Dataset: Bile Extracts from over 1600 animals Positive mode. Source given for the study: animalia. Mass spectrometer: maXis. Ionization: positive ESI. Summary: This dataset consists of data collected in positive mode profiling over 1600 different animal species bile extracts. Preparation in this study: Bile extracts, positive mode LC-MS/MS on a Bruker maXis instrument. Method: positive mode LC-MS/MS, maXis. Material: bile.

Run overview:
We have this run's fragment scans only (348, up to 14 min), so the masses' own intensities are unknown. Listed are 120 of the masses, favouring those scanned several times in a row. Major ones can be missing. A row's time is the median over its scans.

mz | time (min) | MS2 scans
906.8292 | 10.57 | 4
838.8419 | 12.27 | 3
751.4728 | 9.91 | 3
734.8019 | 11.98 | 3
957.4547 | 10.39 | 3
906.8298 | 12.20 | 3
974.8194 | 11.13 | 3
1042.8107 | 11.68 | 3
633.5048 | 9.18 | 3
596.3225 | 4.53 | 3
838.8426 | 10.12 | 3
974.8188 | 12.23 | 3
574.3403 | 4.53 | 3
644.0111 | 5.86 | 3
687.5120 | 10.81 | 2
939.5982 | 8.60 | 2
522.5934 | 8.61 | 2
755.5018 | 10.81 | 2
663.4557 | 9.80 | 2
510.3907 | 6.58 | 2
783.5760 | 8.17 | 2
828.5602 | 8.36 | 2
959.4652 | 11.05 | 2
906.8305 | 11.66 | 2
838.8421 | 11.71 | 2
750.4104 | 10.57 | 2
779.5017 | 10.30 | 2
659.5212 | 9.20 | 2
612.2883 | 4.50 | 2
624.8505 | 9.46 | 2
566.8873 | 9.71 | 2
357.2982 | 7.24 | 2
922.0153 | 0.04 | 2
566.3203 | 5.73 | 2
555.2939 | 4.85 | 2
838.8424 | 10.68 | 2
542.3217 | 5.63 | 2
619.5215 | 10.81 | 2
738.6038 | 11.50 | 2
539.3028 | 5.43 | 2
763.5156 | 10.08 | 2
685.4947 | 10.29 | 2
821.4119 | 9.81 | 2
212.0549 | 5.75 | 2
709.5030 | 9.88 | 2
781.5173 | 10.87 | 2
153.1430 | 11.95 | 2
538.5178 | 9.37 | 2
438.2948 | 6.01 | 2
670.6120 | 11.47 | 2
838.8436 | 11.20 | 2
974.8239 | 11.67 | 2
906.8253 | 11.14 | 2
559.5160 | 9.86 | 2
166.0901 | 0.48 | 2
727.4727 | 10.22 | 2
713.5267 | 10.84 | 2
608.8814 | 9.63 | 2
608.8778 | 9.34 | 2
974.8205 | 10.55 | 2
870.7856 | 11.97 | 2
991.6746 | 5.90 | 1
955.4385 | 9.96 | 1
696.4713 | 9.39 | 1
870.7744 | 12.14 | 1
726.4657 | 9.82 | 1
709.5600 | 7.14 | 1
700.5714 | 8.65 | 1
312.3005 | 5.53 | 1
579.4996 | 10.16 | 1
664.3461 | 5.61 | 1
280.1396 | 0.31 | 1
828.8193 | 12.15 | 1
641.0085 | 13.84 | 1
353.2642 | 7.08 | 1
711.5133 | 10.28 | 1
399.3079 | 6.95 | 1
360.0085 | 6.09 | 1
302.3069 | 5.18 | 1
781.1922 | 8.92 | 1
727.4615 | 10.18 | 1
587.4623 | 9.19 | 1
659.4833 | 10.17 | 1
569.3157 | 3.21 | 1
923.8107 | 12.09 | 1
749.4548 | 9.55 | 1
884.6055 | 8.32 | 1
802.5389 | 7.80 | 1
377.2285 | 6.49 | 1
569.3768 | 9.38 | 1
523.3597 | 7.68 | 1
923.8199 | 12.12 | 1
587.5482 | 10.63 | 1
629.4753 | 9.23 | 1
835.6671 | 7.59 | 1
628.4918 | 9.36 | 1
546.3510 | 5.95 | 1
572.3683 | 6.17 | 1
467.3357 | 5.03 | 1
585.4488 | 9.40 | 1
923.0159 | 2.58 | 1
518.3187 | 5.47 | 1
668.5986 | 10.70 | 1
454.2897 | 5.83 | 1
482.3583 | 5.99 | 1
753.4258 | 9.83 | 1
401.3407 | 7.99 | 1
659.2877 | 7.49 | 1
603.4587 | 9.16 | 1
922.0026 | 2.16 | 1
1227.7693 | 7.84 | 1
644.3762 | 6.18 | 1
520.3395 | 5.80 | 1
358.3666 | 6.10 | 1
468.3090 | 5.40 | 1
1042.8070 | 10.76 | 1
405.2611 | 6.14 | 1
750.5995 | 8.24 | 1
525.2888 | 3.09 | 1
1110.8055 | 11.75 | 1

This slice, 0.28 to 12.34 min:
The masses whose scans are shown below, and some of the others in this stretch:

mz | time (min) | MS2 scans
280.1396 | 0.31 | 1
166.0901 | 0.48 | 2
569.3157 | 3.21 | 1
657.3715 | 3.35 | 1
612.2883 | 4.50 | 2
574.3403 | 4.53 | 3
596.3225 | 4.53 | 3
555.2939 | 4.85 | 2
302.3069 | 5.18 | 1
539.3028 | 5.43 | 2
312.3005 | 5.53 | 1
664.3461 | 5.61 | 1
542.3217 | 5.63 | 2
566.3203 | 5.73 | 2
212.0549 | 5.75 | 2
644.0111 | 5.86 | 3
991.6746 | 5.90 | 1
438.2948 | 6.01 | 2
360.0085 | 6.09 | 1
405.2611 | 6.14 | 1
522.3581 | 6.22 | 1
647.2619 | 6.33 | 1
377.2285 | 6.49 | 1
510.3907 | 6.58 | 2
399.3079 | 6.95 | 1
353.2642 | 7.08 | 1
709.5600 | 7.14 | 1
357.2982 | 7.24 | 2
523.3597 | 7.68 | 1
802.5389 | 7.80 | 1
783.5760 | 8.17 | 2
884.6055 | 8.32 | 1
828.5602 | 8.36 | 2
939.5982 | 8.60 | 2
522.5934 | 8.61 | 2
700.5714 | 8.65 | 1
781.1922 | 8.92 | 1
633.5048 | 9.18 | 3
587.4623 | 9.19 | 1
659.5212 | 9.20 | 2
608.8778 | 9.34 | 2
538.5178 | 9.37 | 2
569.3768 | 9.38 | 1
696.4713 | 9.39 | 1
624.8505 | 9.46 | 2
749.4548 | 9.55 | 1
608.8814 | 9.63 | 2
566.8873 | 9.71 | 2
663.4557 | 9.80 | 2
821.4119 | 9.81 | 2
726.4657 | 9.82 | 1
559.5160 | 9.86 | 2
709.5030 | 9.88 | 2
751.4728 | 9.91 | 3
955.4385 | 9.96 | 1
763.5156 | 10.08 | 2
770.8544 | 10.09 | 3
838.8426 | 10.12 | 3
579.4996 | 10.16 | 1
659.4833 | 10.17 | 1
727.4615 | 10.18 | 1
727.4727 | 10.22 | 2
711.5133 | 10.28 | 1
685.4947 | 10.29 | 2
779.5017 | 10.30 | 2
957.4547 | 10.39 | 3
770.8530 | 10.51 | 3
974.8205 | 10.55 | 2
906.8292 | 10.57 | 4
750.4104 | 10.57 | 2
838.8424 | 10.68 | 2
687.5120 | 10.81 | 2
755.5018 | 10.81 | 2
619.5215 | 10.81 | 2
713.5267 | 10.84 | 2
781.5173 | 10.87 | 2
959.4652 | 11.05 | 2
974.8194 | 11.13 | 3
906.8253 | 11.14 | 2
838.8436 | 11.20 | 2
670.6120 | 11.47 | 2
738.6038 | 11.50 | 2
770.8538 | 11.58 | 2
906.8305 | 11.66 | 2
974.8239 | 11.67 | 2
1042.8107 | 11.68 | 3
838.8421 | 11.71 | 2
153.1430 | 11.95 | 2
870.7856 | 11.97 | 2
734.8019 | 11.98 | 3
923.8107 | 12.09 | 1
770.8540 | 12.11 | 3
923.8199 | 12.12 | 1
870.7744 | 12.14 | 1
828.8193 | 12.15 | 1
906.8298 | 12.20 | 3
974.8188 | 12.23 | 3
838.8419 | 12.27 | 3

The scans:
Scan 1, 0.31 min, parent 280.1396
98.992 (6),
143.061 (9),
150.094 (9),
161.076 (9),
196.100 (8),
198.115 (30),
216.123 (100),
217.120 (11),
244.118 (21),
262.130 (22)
Ion C11H22NO7+, likely [M+H]+ of C11H21NO7; structure open. A better scan would help confirm this. (p = 0.73).
Annotated peaks: m/z 262.130 C11H20NO6+ (H2O lost); m/z 244.118 C11H18NO5+ (2 H2O lost); m/z 216.123 C10H18NO4+ (CH2O2 + H2O lost)

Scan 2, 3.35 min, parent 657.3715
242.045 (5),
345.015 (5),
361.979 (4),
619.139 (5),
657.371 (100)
The ion is C28H58NaO15+. Another ion of the same compound would help confirm this.

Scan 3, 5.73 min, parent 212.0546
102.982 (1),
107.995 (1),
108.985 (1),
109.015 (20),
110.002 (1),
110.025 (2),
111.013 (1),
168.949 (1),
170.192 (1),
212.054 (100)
Ranked ion formulas (unconfirmed): C9H10NO5+, score 0.84. Top candidate: [M+H]+ of C9H9NO5.

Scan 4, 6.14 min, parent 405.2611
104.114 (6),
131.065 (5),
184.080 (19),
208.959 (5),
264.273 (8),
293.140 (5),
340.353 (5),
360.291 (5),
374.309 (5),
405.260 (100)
The ion is C22H38NaO5+. Another ion of the same compound would help confirm this.

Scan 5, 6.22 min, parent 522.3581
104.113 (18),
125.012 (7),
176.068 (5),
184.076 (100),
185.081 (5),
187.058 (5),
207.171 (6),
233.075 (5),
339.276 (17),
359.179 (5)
The ion is C26H53NO7P+. (p = 0.97). Likely class: Glycerophospholipids. A better scan would help confirm this.
Annotated peaks: m/z 184.076 C12H10NO+

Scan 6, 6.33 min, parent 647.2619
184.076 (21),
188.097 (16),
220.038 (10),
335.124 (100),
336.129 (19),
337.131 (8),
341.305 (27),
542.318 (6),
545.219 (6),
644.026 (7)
Best ion formula, uncertain: C38H40NaO8+. (p = 0.80)

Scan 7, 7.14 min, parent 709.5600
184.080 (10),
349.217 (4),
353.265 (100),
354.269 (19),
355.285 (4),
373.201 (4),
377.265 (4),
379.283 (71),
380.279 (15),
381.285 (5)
Best ion formula, uncertain: C42H77O8+. Another ion of the same compound would help confirm this. (p = 0.61).
Annotated peaks: m/z 379.283 C23H39O4+; m/z 355.285 C21H39O4+; m/z 353.265 C21H37O4+

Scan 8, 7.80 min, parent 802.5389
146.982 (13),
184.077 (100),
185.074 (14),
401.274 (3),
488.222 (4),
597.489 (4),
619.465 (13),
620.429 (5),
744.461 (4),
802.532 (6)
Best ion formula, uncertain: C46H77NO8P+.

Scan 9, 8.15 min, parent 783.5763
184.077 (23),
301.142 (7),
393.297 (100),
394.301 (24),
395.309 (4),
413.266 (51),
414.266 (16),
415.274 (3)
Tentatively the lipid PC 36:4 (C44H80NO8P, [M+H]+). The selected precursor is its M+1 isotope peak. (p = 0.62)

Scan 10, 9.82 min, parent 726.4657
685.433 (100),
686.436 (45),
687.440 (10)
The ion is C32H74NO12P2+. Another ion of the same compound would help confirm this.

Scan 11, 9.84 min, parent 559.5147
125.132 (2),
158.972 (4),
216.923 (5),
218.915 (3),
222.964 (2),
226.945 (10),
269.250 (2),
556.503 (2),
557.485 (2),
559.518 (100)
Reads as inorganic or metal-containing ion. A better scan would help confirm this. (p = 0.78)

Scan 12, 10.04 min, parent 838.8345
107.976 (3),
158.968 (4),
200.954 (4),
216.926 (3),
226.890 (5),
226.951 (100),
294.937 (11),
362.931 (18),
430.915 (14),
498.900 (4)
Reads as salt cluster ion. (p = 0.89)

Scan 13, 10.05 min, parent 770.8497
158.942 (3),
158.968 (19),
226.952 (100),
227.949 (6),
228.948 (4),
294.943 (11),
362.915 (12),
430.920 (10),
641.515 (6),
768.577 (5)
Reads as salt cluster ion. (p = 0.90)

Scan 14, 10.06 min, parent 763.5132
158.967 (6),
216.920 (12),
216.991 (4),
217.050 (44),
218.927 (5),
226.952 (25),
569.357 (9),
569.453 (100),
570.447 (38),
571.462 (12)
Tentatively the lipid PE 38:7 (C43H72NO8P, [M+H]+). The selected precursor is its M+1 isotope peak. (p = 0.67)

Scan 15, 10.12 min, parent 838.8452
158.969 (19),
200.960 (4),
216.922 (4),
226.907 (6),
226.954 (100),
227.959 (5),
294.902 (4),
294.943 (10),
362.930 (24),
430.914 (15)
Likely salt cluster ion: C12H8O20F6Na11+. (p = 0.89)

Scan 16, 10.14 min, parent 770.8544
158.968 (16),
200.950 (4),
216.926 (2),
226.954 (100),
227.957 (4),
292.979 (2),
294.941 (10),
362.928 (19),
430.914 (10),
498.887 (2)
Reads as salt cluster ion. A better scan would help confirm this. (p = 0.88)

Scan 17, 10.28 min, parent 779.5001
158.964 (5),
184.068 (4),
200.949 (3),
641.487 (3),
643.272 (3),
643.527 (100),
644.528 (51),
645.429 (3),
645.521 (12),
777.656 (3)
Best ion formula, uncertain: C42H77KO8P+. Another ion of the same compound would help confirm this. (p = 0.51).
Annotated peaks: m/z 643.527 C41H71O5+

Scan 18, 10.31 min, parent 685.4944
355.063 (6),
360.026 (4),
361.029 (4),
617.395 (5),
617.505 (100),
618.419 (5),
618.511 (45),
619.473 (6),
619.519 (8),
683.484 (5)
Reads as siloxane background ion. A better scan would help confirm this. (p = 0.93)

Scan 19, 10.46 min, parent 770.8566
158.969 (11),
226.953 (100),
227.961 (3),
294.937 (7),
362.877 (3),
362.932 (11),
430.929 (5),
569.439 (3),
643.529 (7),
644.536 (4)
Reads as salt cluster ion. (p = 0.90)

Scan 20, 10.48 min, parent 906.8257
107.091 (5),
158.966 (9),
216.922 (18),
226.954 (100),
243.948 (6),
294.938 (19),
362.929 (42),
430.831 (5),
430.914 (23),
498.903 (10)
Reads as salt cluster ion. (p = 0.90)

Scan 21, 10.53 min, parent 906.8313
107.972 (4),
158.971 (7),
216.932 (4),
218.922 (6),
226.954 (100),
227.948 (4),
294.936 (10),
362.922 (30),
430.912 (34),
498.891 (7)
Reads as salt cluster ion. A better scan would help confirm this. (p = 0.88)

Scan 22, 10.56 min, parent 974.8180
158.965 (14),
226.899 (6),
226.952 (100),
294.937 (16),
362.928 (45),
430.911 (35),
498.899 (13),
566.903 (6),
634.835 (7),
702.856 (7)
Reads as salt cluster ion. (p = 0.65)

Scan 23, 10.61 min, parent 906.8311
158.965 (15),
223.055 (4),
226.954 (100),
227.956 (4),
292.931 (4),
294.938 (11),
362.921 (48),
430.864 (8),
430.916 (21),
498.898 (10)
Reads as salt cluster ion. A better scan would help confirm this. (p = 0.88)

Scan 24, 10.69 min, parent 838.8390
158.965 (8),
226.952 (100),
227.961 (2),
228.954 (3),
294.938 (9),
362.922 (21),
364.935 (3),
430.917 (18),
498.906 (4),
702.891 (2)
Reads as salt cluster ion. (p = 0.89)

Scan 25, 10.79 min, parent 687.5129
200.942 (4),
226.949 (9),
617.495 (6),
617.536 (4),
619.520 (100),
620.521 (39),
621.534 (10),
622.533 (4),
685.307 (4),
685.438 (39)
Reads as inorganic or metal-containing ion. (p = 0.80)

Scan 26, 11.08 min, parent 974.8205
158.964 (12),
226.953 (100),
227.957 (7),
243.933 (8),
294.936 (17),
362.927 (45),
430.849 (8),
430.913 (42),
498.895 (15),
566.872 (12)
Best ion formula, uncertain: C63H108NO6+. A better scan would help confirm this. Some main peaks are unassigned, so the spectrum may be mixed.

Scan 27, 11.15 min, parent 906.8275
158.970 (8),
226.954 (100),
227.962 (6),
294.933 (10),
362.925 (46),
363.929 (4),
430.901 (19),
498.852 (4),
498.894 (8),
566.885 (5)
Reads as salt cluster ion. A better scan would help confirm this. (p = 0.88)

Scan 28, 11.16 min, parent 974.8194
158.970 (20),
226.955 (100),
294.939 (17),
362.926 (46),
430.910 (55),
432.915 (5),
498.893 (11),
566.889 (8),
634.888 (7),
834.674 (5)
Best ion formula, uncertain: C63H108NO6+. A better scan would help confirm this. Some main peaks are unassigned, so the spectrum may be mixed.

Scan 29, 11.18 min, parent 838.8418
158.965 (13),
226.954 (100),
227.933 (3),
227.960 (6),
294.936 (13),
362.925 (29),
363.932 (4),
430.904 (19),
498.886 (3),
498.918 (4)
Reads as salt cluster ion. (p = 0.89)

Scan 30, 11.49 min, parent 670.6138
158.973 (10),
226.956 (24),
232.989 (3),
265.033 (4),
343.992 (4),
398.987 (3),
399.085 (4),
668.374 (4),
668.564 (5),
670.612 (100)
Best ion formula, uncertain: C42H81NNaO3+. Another ion of the same compound would help confirm this.

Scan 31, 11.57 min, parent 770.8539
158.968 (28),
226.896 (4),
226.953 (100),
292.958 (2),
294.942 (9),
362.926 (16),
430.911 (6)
Reads as salt cluster ion. (p = 0.90)

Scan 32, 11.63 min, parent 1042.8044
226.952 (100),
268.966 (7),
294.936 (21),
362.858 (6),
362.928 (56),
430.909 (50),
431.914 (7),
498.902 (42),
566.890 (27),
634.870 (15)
Reads as salt cluster ion. (p = 0.95)

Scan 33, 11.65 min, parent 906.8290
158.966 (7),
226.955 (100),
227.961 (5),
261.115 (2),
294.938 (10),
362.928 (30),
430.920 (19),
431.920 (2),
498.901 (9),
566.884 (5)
Reads as salt cluster ion. (p = 0.90)

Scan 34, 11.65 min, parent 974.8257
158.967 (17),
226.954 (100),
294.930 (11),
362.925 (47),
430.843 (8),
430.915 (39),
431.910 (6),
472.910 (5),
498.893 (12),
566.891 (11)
Likely salt cluster ion: C14H14O28Na15+. (p = 0.65)

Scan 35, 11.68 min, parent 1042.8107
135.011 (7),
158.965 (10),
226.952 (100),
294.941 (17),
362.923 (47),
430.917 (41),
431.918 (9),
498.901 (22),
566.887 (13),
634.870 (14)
Likely salt cluster ion: C15H13O28F3Na15+. (p = 0.95)

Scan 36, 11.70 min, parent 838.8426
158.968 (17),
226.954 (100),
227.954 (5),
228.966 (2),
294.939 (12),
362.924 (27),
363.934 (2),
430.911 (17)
Reads as salt cluster ion. (p = 0.89)

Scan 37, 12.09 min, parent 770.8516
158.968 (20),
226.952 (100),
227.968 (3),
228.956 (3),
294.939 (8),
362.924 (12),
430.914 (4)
Reads as salt cluster ion. (p = 0.90)

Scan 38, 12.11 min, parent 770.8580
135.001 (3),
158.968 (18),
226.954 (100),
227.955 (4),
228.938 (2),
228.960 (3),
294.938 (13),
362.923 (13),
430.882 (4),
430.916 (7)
Likely salt cluster ion: C11H7O18F6Na10+. (p = 0.90)

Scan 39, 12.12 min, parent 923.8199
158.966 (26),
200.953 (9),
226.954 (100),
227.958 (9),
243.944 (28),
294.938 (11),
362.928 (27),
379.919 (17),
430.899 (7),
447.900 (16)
Likely salt cluster ion: C13H16NO24Na12K2+. A better scan would help confirm this. (p = 0.74)

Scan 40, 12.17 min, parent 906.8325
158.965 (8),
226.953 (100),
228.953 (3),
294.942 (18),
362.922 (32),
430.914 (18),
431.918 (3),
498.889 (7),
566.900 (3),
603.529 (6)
Likely salt cluster ion: C13H13O26Na14+. A better scan would help confirm this. (p = 0.88)

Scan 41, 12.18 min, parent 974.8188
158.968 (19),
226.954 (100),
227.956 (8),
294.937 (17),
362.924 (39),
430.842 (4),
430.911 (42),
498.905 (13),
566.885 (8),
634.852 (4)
Reads as salt cluster ion. (p = 0.65)

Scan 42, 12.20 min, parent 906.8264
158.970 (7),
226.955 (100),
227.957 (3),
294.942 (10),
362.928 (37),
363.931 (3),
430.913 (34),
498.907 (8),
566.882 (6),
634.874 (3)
Reads as salt cluster ion. (p = 0.90)

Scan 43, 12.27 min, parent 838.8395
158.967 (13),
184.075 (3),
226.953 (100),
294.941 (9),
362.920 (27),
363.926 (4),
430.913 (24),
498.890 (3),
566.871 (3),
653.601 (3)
Reads as salt cluster ion. (p = 0.89)

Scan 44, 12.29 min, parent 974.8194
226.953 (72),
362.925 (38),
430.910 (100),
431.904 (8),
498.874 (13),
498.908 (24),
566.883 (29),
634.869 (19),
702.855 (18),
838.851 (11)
Reads as salt cluster ion. (p = 0.65)

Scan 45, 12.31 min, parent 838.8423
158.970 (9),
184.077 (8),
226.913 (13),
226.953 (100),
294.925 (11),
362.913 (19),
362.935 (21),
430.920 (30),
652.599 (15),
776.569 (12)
Reads as salt cluster ion. A better scan would help confirm this. (p = 0.88)

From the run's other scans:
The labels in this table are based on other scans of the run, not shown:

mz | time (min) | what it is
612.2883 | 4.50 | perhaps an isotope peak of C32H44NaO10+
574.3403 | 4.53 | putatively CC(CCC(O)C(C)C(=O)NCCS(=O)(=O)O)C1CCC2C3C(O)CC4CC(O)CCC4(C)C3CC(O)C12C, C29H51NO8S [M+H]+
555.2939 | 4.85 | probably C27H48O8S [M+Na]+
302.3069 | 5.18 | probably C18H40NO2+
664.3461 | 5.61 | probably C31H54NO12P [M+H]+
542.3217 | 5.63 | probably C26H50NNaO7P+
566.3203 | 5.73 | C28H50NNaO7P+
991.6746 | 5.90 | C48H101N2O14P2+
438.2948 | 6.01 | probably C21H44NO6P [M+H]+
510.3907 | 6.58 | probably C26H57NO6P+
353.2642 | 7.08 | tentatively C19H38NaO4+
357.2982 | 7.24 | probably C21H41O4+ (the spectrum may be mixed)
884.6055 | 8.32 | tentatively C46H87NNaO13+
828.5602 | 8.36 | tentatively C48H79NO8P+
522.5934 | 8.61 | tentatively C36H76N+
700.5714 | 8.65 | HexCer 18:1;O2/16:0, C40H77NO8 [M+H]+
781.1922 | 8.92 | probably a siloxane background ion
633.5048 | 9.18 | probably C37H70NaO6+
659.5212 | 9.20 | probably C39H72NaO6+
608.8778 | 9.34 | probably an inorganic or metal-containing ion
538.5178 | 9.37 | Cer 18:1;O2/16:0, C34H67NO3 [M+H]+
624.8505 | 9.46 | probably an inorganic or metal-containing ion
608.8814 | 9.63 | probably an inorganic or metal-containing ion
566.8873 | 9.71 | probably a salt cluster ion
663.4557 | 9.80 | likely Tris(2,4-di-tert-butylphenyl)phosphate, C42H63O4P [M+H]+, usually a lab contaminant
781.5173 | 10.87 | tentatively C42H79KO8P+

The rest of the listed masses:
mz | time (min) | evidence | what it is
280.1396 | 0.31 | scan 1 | probably C11H21NO7 [M+H]+
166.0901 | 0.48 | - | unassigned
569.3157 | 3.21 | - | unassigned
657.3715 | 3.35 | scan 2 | probably C28H58NaO15+
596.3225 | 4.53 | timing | probably [M+Na]+ of the molecule that gives 574.3403 (C29H51NO8S)
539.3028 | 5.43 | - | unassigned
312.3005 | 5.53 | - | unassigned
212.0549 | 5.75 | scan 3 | unassigned
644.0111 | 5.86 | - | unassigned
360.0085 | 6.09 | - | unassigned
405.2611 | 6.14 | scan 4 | probably C22H38NaO5+
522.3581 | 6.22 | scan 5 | probably C26H53NO7P+
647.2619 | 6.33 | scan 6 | tentatively C38H40NaO8+
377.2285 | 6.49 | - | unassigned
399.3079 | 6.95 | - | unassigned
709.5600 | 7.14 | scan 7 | tentatively C42H77O8+
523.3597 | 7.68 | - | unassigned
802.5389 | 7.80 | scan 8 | tentatively C46H77NO8P+
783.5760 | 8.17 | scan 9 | perhaps an isotope peak of C44H81NO8P+
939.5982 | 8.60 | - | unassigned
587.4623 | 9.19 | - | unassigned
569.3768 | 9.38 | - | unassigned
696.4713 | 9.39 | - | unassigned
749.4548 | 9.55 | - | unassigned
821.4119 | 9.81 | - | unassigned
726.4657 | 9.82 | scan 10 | probably C32H74NO12P2+
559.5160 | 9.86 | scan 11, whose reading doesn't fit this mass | unassigned
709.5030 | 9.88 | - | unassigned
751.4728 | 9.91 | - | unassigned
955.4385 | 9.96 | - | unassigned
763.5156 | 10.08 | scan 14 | perhaps an isotope peak of C43H73NO8P+
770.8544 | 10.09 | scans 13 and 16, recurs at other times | probably a salt cluster ion (perhaps background, or a peak's tail)
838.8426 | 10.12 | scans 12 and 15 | probably a salt cluster ion
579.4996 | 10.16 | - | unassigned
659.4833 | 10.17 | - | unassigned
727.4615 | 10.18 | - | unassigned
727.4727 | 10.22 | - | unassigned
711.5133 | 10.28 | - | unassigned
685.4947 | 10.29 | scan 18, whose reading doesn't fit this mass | unassigned
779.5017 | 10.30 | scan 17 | tentatively C42H77KO8P+
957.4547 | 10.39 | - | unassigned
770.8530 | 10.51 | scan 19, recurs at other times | probably a salt cluster ion (perhaps background, or a peak's tail)
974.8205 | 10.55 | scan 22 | probably a salt cluster ion
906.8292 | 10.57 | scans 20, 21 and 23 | probably a salt cluster ion
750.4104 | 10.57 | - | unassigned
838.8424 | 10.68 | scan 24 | probably a salt cluster ion
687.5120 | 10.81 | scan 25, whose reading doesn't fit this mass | unassigned
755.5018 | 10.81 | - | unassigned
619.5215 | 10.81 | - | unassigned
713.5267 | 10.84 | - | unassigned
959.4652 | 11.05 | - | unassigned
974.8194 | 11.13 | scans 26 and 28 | tentatively C63H108NO6+ (the spectrum may be mixed)
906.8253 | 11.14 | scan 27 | probably a salt cluster ion
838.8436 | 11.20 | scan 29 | probably a salt cluster ion
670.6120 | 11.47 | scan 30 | tentatively C42H81NNaO3+
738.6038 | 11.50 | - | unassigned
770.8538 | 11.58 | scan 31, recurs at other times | probably a salt cluster ion (perhaps background, or a peak's tail)
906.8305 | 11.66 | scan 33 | probably a salt cluster ion
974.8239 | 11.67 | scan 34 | probably a salt cluster ion
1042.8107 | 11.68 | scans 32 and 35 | probably a salt cluster ion
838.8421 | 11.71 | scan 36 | probably a salt cluster ion
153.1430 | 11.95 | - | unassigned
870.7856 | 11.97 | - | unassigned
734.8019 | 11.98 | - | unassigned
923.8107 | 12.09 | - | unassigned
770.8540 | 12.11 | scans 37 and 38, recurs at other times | probably a salt cluster ion (perhaps background, or a peak's tail)
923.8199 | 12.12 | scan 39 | probably a salt cluster ion
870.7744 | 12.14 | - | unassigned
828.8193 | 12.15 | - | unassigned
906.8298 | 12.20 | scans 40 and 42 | probably a salt cluster ion
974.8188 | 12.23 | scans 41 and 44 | probably a salt cluster ion
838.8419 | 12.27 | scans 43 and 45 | probably a salt cluster ion

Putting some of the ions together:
- At 4.53 min, 2 masses probably come from one molecule, putatively CC(CCC(O)C(C)C(=O)NCCS(=O)(=O)O)C1CCC2C3C(O)CC4CC(O)CCC4(C)C3CC(O)C12C (C29H51NO8S): 574.3403 [M+H]+ and 596.3225 [M+Na]+.